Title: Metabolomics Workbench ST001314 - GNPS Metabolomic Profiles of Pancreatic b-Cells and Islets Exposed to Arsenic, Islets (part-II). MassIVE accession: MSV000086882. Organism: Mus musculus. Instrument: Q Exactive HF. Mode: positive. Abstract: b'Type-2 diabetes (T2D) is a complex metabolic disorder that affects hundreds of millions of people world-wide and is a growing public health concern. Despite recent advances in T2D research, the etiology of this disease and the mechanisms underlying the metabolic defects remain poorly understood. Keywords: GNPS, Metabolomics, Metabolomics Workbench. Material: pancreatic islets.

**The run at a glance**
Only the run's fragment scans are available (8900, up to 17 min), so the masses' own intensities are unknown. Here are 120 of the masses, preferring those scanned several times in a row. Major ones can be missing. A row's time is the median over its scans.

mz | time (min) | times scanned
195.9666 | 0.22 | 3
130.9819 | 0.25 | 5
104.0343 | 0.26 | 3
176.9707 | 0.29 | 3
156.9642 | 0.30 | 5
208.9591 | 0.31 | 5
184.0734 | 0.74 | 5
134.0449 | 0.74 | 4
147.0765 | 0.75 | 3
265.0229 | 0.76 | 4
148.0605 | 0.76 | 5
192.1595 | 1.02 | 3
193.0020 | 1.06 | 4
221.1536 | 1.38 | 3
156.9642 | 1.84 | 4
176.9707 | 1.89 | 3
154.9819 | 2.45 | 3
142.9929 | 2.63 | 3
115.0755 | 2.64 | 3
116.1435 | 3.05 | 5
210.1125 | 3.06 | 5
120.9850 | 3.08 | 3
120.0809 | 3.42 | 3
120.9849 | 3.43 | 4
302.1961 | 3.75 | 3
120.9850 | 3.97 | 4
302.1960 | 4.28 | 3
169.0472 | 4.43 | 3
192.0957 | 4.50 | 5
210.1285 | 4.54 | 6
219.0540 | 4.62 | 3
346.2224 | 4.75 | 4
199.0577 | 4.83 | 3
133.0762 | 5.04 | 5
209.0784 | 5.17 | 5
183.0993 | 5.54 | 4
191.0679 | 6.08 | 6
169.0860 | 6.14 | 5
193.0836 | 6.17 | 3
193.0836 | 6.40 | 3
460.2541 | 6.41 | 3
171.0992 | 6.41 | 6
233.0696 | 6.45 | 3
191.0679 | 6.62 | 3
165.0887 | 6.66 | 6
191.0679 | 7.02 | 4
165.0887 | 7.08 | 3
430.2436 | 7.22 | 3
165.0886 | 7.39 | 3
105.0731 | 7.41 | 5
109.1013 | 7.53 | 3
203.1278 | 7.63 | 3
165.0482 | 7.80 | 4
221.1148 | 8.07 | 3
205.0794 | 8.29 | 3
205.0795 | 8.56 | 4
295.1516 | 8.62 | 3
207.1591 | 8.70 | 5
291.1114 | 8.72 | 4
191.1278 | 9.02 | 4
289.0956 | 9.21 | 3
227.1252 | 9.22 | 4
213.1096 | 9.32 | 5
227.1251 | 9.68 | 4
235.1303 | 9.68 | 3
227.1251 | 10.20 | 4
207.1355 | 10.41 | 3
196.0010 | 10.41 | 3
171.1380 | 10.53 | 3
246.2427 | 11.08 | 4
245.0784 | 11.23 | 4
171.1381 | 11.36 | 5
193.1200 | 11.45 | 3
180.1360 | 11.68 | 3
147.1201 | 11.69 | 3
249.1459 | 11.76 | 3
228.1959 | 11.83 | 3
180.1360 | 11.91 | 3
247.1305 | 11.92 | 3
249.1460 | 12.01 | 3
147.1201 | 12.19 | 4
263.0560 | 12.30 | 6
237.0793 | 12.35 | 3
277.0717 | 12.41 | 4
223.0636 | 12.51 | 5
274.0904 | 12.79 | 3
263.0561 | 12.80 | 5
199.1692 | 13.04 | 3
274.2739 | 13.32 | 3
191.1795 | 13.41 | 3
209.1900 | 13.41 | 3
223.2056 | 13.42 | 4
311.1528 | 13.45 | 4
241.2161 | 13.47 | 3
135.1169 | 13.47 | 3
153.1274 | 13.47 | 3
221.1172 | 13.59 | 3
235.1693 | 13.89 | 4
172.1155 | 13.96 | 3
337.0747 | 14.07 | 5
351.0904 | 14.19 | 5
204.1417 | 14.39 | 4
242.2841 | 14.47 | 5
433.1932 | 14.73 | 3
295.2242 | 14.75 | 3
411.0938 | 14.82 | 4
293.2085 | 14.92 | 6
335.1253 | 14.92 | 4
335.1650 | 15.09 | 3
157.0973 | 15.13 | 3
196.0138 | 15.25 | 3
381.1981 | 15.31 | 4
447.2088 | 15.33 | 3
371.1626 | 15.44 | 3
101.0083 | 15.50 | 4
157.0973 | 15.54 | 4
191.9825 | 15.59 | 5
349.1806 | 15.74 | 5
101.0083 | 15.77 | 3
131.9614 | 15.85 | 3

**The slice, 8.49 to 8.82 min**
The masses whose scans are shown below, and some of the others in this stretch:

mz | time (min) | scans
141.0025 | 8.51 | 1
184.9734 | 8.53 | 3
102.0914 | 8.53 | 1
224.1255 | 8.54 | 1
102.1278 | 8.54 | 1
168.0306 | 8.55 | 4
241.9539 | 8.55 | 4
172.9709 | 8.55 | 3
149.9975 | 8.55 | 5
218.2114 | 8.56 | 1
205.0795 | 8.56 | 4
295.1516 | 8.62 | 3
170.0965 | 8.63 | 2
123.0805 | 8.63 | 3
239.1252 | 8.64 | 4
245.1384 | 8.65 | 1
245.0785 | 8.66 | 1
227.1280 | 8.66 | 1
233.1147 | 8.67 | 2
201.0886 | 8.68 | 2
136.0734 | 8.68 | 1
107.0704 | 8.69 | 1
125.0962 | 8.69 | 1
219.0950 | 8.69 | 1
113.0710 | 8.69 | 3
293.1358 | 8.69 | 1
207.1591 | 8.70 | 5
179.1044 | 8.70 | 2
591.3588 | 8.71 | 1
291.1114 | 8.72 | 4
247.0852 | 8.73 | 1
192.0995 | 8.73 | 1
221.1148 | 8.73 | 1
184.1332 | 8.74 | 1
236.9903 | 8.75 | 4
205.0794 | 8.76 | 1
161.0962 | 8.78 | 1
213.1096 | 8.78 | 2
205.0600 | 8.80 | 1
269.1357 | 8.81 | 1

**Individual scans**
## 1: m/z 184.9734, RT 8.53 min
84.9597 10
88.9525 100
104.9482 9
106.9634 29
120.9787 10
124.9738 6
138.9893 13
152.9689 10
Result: Likely inorganic or metal-containing ion.

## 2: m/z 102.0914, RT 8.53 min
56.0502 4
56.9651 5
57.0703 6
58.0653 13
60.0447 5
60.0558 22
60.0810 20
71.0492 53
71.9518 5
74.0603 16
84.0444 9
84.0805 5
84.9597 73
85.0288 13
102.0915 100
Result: Ion formula C5H12NO+; adduct and structure open.

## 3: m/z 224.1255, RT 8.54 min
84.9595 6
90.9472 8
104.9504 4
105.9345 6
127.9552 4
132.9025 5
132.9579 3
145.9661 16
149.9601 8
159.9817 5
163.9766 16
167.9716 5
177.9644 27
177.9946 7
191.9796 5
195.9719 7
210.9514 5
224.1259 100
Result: Likely inorganic or metal-containing ion.

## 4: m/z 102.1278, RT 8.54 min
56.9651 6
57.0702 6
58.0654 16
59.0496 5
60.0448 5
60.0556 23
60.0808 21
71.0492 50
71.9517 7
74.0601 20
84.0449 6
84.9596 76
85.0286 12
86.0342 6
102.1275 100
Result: C6H16N+; most likely C6H15N as [M+H]+. No structure assigned.

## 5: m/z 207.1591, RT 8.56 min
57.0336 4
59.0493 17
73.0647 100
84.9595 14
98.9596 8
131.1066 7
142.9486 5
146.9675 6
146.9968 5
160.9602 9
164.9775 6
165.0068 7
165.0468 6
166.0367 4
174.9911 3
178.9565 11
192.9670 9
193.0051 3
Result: C10H23O4+; most likely C10H22O4 as [M+H]+. No structure assigned.
Annotated peaks: 131.1066 = C7H15O2+ (C3H8O2 lost); 73.0647 = C4H9O+; 59.0493 = C3H7O+; 57.0336 = C3H5O+
Ranked candidates for C10H22O4 [M+H]+: COCC(C)OCC(C)OCC(C)O, p=0.29; 2-[2-(2-methoxypropoxy)propoxy]propan-1-ol, COC(C)COC(C)COC(C)CO, p=0.07; other, p=0.64

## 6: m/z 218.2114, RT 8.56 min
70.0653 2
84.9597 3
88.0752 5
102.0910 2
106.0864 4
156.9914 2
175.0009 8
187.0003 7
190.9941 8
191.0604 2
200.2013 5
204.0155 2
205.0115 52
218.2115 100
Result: Ion formula C12H28NO2+; adduct and structure open.

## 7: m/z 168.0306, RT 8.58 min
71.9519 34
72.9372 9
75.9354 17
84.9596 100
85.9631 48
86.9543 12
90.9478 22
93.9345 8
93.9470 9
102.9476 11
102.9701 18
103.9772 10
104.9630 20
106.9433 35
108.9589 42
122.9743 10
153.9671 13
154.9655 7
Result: Likely inorganic or metal-containing ion.

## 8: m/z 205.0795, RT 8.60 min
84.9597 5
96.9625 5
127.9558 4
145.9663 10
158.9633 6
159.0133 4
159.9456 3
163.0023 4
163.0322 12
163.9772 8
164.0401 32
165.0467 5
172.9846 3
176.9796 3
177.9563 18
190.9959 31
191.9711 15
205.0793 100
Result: Best ion formula, uncertain: C11H13N2S+. The call may need more than this one scan.

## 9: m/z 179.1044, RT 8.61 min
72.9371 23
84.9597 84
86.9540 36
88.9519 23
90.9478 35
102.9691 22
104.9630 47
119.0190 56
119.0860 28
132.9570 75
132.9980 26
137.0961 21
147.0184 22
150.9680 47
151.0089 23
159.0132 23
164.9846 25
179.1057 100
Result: Ion formula C9H16NaO2+; adduct and structure open. Another ion of the same compound would help confirm this.

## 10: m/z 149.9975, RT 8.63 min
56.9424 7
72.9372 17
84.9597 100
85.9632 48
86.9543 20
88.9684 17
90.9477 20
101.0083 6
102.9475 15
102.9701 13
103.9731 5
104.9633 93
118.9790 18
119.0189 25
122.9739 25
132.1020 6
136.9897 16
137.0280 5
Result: Likely inorganic or metal-containing ion.

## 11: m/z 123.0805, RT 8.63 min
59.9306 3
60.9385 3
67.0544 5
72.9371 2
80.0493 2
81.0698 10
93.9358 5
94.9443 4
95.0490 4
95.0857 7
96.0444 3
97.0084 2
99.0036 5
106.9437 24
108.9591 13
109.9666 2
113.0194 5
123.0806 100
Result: C8H11O+; most likely C8H10O as [M+H]+. No structure assigned.

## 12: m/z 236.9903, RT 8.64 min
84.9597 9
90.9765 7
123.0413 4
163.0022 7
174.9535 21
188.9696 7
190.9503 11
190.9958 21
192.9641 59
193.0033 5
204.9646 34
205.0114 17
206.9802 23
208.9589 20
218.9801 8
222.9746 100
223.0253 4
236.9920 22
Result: Likely inorganic or metal-containing ion.

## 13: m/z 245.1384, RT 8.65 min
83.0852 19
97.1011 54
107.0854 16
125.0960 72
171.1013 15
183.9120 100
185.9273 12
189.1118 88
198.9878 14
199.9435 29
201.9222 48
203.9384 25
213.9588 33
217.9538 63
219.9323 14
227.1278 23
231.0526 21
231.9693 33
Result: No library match. Formula: undetermined. Mass differences fit H2O to 227.1278, C6H10O5 to 83.0852.

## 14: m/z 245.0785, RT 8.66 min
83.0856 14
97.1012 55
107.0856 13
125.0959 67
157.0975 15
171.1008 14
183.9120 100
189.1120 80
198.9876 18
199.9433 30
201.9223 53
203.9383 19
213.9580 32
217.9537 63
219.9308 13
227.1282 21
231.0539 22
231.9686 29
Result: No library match. Formula: undetermined.

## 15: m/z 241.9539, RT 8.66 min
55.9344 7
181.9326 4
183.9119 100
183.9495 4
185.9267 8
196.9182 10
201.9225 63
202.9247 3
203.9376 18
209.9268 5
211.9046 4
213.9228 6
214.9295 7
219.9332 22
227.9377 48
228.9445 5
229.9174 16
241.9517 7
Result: Likely inorganic or metal-containing ion.

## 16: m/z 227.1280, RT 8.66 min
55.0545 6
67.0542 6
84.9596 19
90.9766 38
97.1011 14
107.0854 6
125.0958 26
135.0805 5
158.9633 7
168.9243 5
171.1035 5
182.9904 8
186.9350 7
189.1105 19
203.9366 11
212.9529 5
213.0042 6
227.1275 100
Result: Ion formula C12H19O4+; adduct and structure open. A better scan would help confirm this.

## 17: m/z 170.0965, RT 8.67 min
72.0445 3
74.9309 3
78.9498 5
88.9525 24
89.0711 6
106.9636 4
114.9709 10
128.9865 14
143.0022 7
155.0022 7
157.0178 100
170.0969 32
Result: Best ion formula, uncertain: C12H12N+. Much of the strong signal is not assigned to this ion.

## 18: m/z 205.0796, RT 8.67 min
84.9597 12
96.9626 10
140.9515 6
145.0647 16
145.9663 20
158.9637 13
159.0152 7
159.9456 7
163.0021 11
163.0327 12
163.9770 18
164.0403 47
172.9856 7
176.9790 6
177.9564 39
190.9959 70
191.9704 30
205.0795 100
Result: Best ion formula, uncertain: C11H13N2S+. The call may need more than this one scan. Much of the strong signal is not assigned to this ion.

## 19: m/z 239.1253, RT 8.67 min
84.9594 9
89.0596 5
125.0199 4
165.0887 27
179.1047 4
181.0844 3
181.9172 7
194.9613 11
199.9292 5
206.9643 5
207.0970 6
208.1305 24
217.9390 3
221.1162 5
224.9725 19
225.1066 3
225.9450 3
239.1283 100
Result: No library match. Formula: undetermined. Mass differences fit C2H4O2 to 179.1047.

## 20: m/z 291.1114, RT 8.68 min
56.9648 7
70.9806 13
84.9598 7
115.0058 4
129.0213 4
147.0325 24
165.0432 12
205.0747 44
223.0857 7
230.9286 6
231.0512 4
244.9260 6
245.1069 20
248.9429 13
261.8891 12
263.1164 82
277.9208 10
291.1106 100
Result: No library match. Formula: undetermined. Mass differences fit CO to 263.1164, CH2O2 to 245.1069.

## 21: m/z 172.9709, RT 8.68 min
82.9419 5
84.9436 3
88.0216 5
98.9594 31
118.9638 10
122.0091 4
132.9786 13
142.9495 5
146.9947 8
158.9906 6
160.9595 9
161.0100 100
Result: Likely inorganic or metal-containing ion.

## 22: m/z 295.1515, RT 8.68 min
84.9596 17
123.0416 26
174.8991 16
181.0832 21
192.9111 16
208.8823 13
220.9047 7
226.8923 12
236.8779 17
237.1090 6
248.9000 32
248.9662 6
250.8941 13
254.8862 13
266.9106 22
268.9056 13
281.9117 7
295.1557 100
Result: Likely inorganic or metal-containing ion.

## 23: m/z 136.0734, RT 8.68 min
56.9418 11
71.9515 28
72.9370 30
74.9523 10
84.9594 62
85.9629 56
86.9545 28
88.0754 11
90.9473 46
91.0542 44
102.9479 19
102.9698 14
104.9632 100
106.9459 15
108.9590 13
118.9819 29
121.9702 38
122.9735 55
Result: Likely inorganic or metal-containing ion.

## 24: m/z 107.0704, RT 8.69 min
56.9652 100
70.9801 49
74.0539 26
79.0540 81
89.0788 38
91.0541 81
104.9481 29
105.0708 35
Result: Ion formula C4H11O3+; adduct and structure open. A better scan would help confirm this. Much of the strong signal is not assigned to this ion.

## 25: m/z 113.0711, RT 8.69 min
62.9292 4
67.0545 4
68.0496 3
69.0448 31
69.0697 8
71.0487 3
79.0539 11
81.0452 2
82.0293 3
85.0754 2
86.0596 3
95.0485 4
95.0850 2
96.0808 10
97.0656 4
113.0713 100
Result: C5H9N2O+; most likely C5H8N2O as [M+H]+. No structure assigned.

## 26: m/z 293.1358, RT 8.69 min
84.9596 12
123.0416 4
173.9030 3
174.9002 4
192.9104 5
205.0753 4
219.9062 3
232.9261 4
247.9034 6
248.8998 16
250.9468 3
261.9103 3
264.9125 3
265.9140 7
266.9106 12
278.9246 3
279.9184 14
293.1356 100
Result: Likely inorganic or metal-containing ion.

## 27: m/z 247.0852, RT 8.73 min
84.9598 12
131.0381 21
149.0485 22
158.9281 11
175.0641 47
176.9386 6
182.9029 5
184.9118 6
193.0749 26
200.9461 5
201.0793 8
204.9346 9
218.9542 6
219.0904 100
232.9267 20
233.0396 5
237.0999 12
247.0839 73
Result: Probably not a sample metabolite as such: calcium adduct ion, CaC9H19O5+.

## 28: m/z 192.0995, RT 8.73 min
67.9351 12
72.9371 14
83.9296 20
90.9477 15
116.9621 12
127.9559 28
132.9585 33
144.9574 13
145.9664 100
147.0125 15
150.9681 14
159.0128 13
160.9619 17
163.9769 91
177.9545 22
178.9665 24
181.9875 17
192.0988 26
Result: Likely inorganic or metal-containing ion.

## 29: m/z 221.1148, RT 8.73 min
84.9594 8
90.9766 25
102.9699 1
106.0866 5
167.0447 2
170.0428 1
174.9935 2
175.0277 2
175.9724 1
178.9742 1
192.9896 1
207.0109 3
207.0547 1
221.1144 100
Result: Ion formula C11H18NaO3+; adduct and structure open. Another ion of the same compound would help confirm this.

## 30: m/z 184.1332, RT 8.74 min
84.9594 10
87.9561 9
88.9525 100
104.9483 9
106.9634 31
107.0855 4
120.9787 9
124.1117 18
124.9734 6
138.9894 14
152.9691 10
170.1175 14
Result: Ion formula C10H18NO2+; adduct and structure open. A better scan would help confirm this. Much of the strong signal is not assigned to this ion.

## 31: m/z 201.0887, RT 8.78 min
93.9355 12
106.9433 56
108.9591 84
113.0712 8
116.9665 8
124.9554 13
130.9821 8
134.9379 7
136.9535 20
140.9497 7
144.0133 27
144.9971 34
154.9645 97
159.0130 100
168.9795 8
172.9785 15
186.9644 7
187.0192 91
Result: Ion formula C11H14NaO2+; adduct and structure open. Another ion of the same compound would help confirm this. Much of the strong signal is not assigned to this ion.

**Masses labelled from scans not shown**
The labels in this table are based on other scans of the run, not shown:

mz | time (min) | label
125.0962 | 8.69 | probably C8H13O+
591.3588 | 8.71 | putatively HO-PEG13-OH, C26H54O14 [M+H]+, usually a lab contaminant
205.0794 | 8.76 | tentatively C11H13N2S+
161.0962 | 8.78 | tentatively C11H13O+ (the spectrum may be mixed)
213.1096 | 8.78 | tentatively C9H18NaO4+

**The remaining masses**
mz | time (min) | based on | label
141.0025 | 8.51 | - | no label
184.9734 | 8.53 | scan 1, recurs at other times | probably an inorganic or metal-containing ion (perhaps background, or a peak's tail)
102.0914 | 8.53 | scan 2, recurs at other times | probably C5H12NO+ (perhaps background, or a peak's tail)
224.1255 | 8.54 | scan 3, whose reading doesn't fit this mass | no label
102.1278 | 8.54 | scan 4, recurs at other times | probably C6H15N [M+H]+ (perhaps background, or a peak's tail)
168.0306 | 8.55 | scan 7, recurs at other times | probably an inorganic or metal-containing ion (perhaps background, or a peak's tail)
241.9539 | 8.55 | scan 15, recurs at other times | probably an inorganic or metal-containing ion (perhaps background, or a peak's tail)
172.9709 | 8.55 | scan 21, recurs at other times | probably an inorganic or metal-containing ion (perhaps background, or a peak's tail)
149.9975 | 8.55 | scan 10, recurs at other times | probably an inorganic or metal-containing ion (perhaps background, or a peak's tail)
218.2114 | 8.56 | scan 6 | probably C12H28NO2+
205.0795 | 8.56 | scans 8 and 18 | tentatively C11H13N2S+
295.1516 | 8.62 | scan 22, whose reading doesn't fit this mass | no label
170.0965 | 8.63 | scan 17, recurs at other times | tentatively C12H12N+ (the spectrum may be mixed) (perhaps background, or a peak's tail)
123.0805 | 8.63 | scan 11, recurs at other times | probably C8H10O [M+H]+ (perhaps background, or a peak's tail)
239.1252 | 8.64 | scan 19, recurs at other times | no label (perhaps background, or a peak's tail)
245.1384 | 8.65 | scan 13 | no label
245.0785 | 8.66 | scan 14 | no label
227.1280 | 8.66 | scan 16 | probably C12H19O4+
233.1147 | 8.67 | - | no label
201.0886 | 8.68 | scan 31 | probably C11H14NaO2+ (the spectrum may be mixed)
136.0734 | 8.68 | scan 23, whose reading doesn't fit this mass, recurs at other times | no label (perhaps background, or a peak's tail)
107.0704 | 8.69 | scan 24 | probably C4H11O3+ (the spectrum may be mixed)
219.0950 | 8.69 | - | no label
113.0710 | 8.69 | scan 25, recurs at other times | probably C5H8N2O [M+H]+ (perhaps background, or a peak's tail)
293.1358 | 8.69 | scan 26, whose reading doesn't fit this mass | no label
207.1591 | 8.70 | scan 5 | probably C10H22O4 [M+H]+
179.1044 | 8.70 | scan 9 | probably C9H16NaO2+
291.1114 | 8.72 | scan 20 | no label
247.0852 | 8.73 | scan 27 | probably a calcium adduct ion
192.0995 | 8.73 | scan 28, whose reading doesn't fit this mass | no label
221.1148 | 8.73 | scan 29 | probably C11H18NaO3+
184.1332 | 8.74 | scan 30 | probably C10H18NO2+ (the spectrum may be mixed)
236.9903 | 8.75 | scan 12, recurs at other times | probably an inorganic or metal-containing ion (perhaps background, or a peak's tail)
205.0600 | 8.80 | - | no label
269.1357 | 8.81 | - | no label